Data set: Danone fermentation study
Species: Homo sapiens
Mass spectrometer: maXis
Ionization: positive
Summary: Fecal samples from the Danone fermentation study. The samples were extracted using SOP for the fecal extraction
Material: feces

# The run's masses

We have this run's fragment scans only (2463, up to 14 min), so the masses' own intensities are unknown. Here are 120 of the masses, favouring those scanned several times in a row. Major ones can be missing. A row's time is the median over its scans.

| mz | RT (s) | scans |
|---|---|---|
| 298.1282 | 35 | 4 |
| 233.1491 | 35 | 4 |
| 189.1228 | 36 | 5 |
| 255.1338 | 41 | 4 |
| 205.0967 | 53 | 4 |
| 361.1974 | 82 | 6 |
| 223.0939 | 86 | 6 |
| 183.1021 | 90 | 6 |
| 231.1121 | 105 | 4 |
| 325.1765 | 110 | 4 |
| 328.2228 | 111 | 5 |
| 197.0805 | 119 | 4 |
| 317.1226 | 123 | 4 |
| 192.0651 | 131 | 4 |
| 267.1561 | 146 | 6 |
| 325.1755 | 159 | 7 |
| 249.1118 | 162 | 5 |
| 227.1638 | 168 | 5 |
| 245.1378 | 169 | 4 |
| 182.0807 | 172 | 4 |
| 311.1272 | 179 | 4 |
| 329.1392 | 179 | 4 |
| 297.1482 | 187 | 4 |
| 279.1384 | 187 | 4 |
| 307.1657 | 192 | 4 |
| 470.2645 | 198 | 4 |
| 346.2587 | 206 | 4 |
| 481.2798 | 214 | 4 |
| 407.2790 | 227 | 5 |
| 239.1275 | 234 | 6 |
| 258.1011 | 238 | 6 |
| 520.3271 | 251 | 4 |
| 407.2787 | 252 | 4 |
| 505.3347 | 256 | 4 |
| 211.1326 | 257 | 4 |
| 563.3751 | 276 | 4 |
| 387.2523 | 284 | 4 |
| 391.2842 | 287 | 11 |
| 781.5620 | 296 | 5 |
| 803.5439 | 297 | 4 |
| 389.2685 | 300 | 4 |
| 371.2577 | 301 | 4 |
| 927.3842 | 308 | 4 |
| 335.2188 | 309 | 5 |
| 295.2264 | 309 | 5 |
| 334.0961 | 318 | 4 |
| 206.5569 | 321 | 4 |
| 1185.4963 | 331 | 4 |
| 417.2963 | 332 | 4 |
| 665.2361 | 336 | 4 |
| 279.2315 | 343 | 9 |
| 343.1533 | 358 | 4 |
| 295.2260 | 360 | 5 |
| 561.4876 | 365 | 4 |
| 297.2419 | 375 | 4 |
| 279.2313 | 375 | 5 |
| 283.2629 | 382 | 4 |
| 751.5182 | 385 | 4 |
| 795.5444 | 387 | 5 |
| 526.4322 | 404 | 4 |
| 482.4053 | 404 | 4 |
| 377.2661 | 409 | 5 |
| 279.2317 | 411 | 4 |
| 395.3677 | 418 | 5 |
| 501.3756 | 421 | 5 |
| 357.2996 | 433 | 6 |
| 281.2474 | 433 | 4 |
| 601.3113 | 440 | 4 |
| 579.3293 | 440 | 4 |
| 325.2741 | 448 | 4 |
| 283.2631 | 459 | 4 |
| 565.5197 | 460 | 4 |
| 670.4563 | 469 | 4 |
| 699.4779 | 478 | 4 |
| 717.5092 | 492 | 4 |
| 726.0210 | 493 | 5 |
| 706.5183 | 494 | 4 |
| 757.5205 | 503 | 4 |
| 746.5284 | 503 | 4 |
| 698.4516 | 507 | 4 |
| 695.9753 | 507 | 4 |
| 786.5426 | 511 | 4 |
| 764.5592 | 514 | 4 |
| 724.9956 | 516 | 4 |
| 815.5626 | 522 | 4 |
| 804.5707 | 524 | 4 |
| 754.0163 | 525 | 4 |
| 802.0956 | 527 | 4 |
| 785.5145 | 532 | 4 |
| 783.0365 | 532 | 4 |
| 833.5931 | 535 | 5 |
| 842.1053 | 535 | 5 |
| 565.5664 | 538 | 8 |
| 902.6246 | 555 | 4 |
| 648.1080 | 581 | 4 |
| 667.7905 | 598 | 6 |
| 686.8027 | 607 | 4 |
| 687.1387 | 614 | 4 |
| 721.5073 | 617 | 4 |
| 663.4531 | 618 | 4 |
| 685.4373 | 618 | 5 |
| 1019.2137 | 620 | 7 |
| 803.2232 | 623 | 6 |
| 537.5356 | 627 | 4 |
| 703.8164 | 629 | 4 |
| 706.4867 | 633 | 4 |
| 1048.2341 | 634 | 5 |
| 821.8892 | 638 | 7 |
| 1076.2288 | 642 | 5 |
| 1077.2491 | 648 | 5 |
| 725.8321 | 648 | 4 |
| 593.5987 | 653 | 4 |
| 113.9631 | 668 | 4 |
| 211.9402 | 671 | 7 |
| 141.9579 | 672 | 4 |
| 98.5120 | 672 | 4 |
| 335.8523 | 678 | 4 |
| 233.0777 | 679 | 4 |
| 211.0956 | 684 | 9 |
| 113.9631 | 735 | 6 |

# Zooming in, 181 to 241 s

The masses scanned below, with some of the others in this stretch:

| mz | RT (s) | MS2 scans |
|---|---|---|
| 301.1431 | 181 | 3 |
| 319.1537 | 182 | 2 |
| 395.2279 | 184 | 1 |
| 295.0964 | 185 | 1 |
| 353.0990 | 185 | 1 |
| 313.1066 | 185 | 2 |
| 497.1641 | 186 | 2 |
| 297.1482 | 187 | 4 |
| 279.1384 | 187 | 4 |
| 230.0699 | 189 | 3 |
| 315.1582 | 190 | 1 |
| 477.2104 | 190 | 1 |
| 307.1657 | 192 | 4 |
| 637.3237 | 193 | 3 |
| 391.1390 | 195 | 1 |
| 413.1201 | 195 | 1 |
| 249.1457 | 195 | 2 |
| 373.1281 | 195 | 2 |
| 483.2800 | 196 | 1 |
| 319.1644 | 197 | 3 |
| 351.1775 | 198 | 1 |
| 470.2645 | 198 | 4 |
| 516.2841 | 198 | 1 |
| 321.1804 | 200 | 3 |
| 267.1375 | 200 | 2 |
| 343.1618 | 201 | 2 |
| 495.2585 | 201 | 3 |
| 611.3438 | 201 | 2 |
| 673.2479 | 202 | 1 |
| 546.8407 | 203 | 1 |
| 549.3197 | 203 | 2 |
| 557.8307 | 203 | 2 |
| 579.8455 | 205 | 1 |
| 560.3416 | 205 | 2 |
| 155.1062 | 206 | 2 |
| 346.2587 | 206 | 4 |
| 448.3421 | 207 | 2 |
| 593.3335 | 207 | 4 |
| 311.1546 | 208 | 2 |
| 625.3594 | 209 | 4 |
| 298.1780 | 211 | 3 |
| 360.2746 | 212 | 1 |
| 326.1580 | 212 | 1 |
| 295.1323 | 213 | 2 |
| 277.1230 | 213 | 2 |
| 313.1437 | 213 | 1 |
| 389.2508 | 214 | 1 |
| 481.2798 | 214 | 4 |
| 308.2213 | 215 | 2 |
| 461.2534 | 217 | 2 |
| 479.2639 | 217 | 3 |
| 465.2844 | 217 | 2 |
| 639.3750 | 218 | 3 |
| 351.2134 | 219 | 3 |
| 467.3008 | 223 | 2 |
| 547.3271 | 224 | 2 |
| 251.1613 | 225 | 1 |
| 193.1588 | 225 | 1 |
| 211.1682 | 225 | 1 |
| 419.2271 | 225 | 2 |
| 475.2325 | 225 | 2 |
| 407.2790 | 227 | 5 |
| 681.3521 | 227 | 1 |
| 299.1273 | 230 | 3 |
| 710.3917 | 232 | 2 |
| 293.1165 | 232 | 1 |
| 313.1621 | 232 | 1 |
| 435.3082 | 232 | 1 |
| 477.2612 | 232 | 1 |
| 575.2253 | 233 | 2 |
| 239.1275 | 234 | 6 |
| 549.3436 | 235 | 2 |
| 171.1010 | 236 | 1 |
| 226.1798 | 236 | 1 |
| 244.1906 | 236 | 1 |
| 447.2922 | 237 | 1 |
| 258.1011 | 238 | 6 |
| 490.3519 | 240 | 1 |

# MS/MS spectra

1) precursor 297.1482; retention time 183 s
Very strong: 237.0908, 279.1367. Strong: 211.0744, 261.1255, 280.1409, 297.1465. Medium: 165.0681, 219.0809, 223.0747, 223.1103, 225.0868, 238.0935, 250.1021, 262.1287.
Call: Assigned ions: 279.1367 C19H19O2+, 237.0908 C16H13O2+, 211.0744 C14H11O2+. Likely formula C19H20O3 ([M+H]+, ion C19H21O3+). Confidence 0.92.

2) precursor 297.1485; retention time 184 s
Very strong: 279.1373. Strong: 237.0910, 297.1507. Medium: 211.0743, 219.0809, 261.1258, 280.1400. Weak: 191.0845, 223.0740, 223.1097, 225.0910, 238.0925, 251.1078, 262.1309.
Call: Fragments: 279.1373 C19H19O2+, 237.0910 C16H13O2+. The ion is C19H21O3+. Confidence 1.00.

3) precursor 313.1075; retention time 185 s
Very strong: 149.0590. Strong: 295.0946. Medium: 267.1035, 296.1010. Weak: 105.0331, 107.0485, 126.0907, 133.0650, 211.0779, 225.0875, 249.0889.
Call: Fragment formulas: 295.0946 C18H15O4+, 149.0590 C9H9O2+, 105.0331 C7H5O+. Likely formula C18H16O5 ([M+H]+, ion C18H17O5+). Confidence 0.96.

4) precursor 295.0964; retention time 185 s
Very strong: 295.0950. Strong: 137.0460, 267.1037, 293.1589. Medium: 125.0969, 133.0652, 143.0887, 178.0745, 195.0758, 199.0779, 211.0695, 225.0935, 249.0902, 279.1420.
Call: Neutral losses: CH2O2 to 249.0902. Assigned product ions: 249.0902 C17H13O2+, 133.0652 C9H9O+. Ion formula probably C18H15O4+.

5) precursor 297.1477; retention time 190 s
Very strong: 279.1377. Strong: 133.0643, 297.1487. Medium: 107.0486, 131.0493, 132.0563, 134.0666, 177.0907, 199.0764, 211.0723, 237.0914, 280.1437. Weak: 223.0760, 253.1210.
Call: Peaks explained: 279.1377 C19H19O2+, 237.0914 C16H13O2+, 133.0643 C9H9O+, 131.0493 C9H7O+. The ion is C19H21O3+. Confidence 1.00.

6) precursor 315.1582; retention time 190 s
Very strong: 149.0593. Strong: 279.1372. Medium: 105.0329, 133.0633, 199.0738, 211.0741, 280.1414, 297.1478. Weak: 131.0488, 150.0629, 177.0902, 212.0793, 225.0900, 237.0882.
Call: Fragment formulas: 297.1478 C19H21O3+, 279.1372 C19H19O2+, 211.0741 C14H11O2+, 149.0593 C9H9O2+. The ion is C19H23O4+. Confidence 0.99. Class: Benzene and substituted derivatives.

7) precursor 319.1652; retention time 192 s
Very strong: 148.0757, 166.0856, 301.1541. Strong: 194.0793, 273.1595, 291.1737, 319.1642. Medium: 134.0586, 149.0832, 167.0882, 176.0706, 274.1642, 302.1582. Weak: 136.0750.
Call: Assigned product ions: 301.1541 C17H21N2O3+, 166.0856 C9H12NO2+, 148.0757 C9H10NO+. Likely formula C17H22N2O4 ([M+H]+, ion C17H23N2O4+). Confidence 0.94.

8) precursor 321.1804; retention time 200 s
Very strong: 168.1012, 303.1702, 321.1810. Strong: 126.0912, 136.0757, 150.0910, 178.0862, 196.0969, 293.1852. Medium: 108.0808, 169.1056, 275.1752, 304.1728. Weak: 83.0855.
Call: Fragments: 303.1702 C17H23N2O3+, 196.0969 C10H14NO3+, 168.1012 C9H14NO2+. Likely formula C17H24N2O4 ([M+H]+, ion C17H25N2O4+). Confidence 0.91.

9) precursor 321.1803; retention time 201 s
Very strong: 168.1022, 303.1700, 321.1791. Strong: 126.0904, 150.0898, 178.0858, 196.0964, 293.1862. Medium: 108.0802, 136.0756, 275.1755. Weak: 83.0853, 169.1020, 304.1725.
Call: Fragments: 303.1700 C17H23N2O3+, 196.0964 C10H14NO3+, 178.0858 C10H12NO2+, 168.1022 C9H14NO2+. Likely formula C17H24N2O4 ([M+H]+, ion C17H25N2O4+). Confidence 0.90.

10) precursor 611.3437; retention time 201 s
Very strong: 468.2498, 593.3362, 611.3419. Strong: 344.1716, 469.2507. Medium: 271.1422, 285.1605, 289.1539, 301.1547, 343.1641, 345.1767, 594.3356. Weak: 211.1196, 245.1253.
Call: Fragments: 343.1641 C19H23N2O4+, 301.1547 C17H21N2O3+. Likely formula C33H46N4O7 ([M+H]+, ion C33H47N4O7+). Confidence 0.94.
Possible structures for C33H46N4O7 [M+H]+ (probability):
  CCC1C(C=C2NC(Cc3[nH]c(CC4NC(=O)C(C(C)O)=C4C)c(C)c3CCC(=O)O)=C(CCC(=O)O)C2C)NC(=O)C1C: 0.06
  CC=C1C(O)NC(Cc2[nH]c(C=c3[nH]c(=C(O)C4NC(=O)C(C)C4CC)c(C)c3CCC(=O)O)c(CCC(=O)O)c2C)C1C: 0.06
  not listed: 0.88

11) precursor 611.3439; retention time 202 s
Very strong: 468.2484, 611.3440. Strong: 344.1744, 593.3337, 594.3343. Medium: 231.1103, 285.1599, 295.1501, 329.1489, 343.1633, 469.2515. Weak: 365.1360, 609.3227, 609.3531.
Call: Peaks explained: 593.3337 C33H45N4O6+, 468.2484 C26H34N3O5+, 344.1744 C22H22N3O+, 343.1633 C19H23N2O4+, 329.1489 C18H21N2O4+, 285.1599 C17H21N2O2+. Likely formula C33H46N4O7 ([M+H]+, ion C33H47N4O7+). Confidence 0.92. Class: Tetrapyrroles and derivatives.

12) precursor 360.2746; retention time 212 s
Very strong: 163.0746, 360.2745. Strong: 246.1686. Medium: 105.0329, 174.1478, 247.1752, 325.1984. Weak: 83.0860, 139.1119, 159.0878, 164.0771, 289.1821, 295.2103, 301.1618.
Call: Ion formula probably C19H38NO5+. A better scan would help confirm this. Confidence 0.85.
Possible structures for C19H37NO5 [M+H]+ (probability):
  CC1CCCCC1OCCCCCCN1CC(O)C(O)C(O)C1CO: 0.07
  CC1CCC(OCCCCCCN2CC(O)C(O)C(O)C2CO)CC1: 0.05
  CC1CCCC(OCCCCCCN2CC(O)C(O)C(O)C2CO)C1: 0.05
  not listed: 0.83

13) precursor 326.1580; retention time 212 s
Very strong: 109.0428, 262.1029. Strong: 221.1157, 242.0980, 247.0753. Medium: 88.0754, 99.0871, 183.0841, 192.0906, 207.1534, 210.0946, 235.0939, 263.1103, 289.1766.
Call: Neutral losses: C3H9NO2 to 235.0939. By mass alone: 88.0754 C4H10NO+. Formula: undetermined. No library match.

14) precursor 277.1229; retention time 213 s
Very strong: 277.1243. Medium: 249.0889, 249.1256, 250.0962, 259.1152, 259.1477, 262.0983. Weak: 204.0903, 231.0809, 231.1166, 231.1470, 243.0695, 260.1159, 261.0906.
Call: Neutral losses: CH2O2 to 231.1166, C2H6O to 231.0809. Formula: undetermined. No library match.

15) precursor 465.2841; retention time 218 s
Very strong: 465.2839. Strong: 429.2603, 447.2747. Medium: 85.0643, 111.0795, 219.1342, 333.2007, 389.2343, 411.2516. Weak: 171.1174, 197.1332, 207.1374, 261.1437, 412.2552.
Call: Fragment formulas: 447.2747 C26H39O6+, 429.2603 C26H37O5+. The ion is C26H41O7+. Confidence 0.97.

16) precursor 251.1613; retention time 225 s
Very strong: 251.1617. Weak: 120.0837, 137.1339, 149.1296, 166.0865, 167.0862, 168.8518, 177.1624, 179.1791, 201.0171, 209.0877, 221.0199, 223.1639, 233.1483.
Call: Ion formula probably C13H24NaO3+. A better scan would help confirm this.

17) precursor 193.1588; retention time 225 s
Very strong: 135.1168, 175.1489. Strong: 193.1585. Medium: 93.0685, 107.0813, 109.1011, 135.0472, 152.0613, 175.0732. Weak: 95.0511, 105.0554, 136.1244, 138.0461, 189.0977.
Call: Neutral losses: H2O to 175.1489. The ion is C13H21O+. A better scan would help confirm this.

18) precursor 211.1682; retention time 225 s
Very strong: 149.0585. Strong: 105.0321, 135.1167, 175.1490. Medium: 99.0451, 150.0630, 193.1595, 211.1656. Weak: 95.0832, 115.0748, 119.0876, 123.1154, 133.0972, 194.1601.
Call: The ion is C13H23O2+. A better scan would help confirm this.

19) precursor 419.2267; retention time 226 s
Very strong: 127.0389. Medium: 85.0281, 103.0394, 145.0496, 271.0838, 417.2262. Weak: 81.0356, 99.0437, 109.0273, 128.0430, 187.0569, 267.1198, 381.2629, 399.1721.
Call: Assigned ions: 127.0389 C6H7O3+, 103.0394 C4H7O3+. Ion formula probably C20H35O9+. Confidence 0.56.

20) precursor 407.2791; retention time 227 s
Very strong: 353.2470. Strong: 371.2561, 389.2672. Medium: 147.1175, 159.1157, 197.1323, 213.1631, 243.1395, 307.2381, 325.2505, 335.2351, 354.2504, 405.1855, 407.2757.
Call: Fragments: 389.2672 C24H37O4+, 371.2561 C24H35O3+, 353.2470 C24H33O2+, 213.1631 C16H21+. The ion is C24H39O5+. Confidence 1.00.

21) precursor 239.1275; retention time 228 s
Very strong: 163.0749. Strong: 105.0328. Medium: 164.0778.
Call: Assigned product ions: 163.0749 C10H11O2+, 105.0328 C7H5O+. Likely formula C13H18O4 ([M+H]+, ion C13H19O4+). Confidence 1.00.

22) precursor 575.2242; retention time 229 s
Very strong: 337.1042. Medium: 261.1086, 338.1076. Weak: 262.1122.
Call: Fragments: 337.1042 C18H18NaO5+, 261.1086 C13H18NaO4+. Ion formula probably C31H36NaO9+. Confidence 0.60.

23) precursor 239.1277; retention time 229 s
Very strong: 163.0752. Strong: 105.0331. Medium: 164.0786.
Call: Fragments: 163.0752 C10H11O2+, 105.0331 C7H5O+. Likely formula C13H18O4 ([M+H]+, ion C13H19O4+). Confidence 1.00.
Possible structures for C13H18O4 [M+H]+ (probability):
  1-(2-hydroxypropoxy)propan-2-yl benzoate, CC(O)COCC(C)OC(=O)c1ccccc1: 0.19
  1-(1-hydroxypropan-2-yloxy)propan-2-yl benzoate, CC(CO)OCC(C)OC(=O)c1ccccc1: 0.09
  2-(2-hydroxypropoxy)propyl benzoate, CC(O)COC(C)COC(=O)c1ccccc1: 0.08
  3-(3-hydroxypropoxy)propyl benzoate, O=C(OCCCOCCCO)c1ccccc1: 0.06
  2-(1-hydroxypropan-2-yloxy)propyl benzoate, CC(CO)OC(C)COC(=O)c1ccccc1: 0.04
  not listed: 0.54

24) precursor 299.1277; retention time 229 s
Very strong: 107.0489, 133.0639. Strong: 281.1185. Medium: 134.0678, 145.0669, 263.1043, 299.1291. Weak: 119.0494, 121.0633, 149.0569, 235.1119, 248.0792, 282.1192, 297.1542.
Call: Fragment formulas: 235.1119 C17H15O+, 133.0639 C9H9O+, 119.0494 C8H7O+, 107.0489 C7H7O+. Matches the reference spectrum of Enterolactone. Formula C18H18O4, ion [M+H]+, structure c1c(O)cccc1CC1C(=O)OCC1Cc1cccc(O)c1.

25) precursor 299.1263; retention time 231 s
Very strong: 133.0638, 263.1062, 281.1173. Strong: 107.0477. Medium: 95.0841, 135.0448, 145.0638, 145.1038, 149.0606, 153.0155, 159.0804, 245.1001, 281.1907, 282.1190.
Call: Assigned product ions: 263.1062 C18H15O2+, 133.0638 C9H9O+. [M+H]+ of C18H18O4; best candidate, uncertain: Enterolactone, O=C1OCC(Cc2cccc(O)c2)C1Cc1cccc(O)c1. Confidence 0.56.
Possible structures for C18H18O4 [M+H]+ (probability):
  Enterolactone, O=C1OCC(Cc2cccc(O)c2)C1Cc1cccc(O)c1: 0.56
  3,4-bis[(4-hydroxyphenyl)methyl]oxolan-2-one, O=C1OCC(Cc2ccc(O)cc2)C1Cc1ccc(O)cc1: 0.04
  not listed: 0.40

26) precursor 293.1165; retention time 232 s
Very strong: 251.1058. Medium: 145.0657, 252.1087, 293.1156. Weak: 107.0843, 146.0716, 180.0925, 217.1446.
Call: Neutral losses: C2H2O to 251.1058. Peaks explained: 251.1058 C17H15O2+, 107.0843 C8H11+. Likely formula C19H16O3 ([M+H]+, ion C19H17O3+). Confidence 0.78.

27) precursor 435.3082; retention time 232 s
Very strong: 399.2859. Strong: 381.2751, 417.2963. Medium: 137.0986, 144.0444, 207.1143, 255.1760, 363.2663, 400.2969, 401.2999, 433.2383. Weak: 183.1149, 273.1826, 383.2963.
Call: Neutral losses: H2O to 417.2963, 2 H2O to 399.2859, 3 H2O to 381.2751. Ion formula probably C26H43O5+.

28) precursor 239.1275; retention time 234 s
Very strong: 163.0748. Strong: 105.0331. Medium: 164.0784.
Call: Fragment formulas: 163.0748 C10H11O2+, 105.0331 C7H5O+. Likely formula C13H18O4 ([M+H]+, ion C13H19O4+). Confidence 1.00.

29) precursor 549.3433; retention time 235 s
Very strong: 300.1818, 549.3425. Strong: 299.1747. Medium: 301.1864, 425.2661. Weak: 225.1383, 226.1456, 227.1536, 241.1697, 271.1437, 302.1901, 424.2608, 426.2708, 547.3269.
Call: Likely formula C32H44N4O4 ([M+H]+, ion C32H45N4O4+). A better scan would help confirm this. Confidence 0.86.

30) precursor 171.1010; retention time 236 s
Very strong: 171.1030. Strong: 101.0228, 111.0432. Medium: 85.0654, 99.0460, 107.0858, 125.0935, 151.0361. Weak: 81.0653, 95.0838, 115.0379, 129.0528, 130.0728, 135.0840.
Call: Neutral losses: C3H6 to 129.0528, C4H8 to 115.0379, CH2O2 + H2O to 107.0858. By mass alone: 115.0379 C5H7O3+, 107.0858 C8H11+, 101.0228 C4H5O3+. Candidate ion formulas, none certain: C9H15O3+, score 0.47. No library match.

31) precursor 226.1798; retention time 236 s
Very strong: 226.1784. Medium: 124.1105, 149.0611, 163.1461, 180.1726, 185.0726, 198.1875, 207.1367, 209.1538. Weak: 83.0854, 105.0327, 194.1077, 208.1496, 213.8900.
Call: Neutral losses: NH3 to 209.1538. Ion formula probably C13H24NO2+.

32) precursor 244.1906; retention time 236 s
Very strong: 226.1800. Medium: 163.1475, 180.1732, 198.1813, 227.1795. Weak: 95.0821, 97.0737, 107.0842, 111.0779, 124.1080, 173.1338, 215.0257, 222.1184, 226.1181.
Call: Neutral losses: H2O to 226.1800, CH2O2 + H2O to 180.1732. Assigned product ions: 226.1800 C13H24NO2+, 180.1732 C12H22N+, 163.1475 C12H19+, 107.0842 C8H11+. Likely N-Undecanoylglycine, CCCCCCCCCCC(=O)NCC(=O)O or a close isomer (C13H25NO3, [M+H]+). Confidence 0.82.

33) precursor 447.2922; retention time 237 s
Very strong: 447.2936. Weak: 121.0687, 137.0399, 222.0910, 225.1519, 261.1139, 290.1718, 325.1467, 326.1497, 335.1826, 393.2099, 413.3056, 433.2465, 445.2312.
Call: Ion formula probably C21H44NaO8+. Another ion of the same compound would help confirm this.

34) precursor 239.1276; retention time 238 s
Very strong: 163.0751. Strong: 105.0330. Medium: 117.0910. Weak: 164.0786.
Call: Assigned product ions: 163.0751 C10H11O2+, 117.0910 C6H13O2+, 105.0330 C7H5O+. Likely formula C13H18O4 ([M+H]+, ion C13H19O4+). Confidence 1.00. Class: Benzene and substituted derivatives.

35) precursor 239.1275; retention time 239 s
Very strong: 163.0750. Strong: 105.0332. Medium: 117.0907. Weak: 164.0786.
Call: Assigned ions: 163.0750 C10H11O2+, 117.0907 C6H13O2+, 105.0332 C7H5O+. Likely formula C13H18O4 ([M+H]+, ion C13H19O4+). Confidence 1.00.

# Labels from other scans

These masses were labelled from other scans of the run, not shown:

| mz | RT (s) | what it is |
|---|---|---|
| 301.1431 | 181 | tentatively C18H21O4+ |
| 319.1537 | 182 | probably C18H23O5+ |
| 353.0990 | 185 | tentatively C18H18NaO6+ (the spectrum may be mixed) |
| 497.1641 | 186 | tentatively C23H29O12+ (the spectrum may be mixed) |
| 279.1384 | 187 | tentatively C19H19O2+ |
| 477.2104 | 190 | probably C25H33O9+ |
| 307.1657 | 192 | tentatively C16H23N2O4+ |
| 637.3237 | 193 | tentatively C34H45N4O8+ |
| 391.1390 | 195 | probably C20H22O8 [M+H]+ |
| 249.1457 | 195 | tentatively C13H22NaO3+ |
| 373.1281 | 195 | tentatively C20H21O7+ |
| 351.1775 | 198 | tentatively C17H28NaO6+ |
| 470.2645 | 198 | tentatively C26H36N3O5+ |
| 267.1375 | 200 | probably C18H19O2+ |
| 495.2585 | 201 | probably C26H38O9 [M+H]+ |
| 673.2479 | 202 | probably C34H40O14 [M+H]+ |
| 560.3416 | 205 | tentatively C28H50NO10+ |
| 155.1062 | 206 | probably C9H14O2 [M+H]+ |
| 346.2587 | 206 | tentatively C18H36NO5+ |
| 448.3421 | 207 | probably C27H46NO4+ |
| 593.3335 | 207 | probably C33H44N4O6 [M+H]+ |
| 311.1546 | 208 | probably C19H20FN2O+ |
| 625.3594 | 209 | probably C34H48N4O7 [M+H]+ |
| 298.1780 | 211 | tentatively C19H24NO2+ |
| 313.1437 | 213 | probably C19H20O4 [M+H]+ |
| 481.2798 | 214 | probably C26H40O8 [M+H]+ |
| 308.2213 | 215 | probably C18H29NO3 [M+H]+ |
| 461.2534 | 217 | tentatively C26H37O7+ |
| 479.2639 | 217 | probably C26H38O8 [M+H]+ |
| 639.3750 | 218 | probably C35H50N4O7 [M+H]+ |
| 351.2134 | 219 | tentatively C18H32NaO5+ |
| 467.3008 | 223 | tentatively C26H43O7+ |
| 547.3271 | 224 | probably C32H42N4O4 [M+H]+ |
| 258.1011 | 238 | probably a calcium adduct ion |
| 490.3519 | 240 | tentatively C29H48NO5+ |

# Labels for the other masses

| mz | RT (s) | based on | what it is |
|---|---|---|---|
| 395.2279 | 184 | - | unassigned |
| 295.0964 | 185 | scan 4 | tentatively C18H15O4+ |
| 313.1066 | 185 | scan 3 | probably C18H16O5 [M+H]+ |
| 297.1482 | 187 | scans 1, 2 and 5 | probably C19H20O3 [M+H]+ |
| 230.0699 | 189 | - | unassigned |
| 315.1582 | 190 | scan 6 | C19H23O4+ |
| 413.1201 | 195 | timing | probably [M+Na]+ of the molecule that gives 391.1390 (C20H22O8) |
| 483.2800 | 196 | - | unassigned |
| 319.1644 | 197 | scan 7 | probably C17H22N2O4 [M+H]+ |
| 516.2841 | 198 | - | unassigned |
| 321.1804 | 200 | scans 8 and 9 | probably C17H24N2O4 [M+H]+ |
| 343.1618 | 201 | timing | probably [M+Na]+ of the molecule that gives 321.1804 (C17H24N2O4) |
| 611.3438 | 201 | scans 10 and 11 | probably C33H46N4O7 [M+H]+ |
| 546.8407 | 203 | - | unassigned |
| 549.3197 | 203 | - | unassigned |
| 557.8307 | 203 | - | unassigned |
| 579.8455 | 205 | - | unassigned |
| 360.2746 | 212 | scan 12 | tentatively C19H38NO5+ |
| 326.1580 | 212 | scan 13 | unassigned |
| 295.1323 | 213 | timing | probably [M+H-H2O]+ of the molecule that gives 313.1437 (C19H20O4) |
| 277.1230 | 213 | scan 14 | unassigned |
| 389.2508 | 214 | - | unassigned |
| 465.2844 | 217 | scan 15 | C26H41O7+ |
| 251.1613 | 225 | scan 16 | tentatively C13H24NaO3+ |
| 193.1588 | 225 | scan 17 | probably C13H21O+ |
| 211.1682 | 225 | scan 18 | probably C13H23O2+ |
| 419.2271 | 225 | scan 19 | tentatively C20H35O9+ |
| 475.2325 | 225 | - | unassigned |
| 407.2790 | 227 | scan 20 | C24H39O5+ |
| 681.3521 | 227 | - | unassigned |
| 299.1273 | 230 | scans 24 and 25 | putatively Enterolactone, C18H18O4 [M+H]+ |
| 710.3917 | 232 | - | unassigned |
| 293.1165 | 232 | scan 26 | probably C19H16O3 [M+H]+ |
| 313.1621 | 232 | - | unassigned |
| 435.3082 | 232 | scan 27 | tentatively C26H43O5+ |
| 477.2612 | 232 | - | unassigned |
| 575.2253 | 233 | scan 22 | tentatively C31H36NaO9+ |
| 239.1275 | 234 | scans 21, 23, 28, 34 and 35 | probably C13H18O4 [M+H]+ |
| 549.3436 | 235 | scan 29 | probably C32H44N4O4 [M+H]+ |
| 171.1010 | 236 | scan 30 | unassigned |
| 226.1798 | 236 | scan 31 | tentatively C13H24NO2+ |
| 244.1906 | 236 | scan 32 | likely N-Undecanoylglycine or an isomer, C13H25NO3 [M+H]+ |
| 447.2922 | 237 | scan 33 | tentatively C21H44NaO8+ |

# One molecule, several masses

- At 195 s, 2 masses probably come from one molecule, C20H22O8: 391.1390 [M+H]+ and 413.1201 [M+Na]+.
- At 200 s, 2 masses probably come from one molecule, C17H24N2O4: 321.1804 [M+H]+ and 343.1618 [M+Na]+.
- At 213 s, 2 masses probably come from one molecule, C19H20O4: 313.1437 [M+H]+ and 295.1323 [M+H-H2O]+.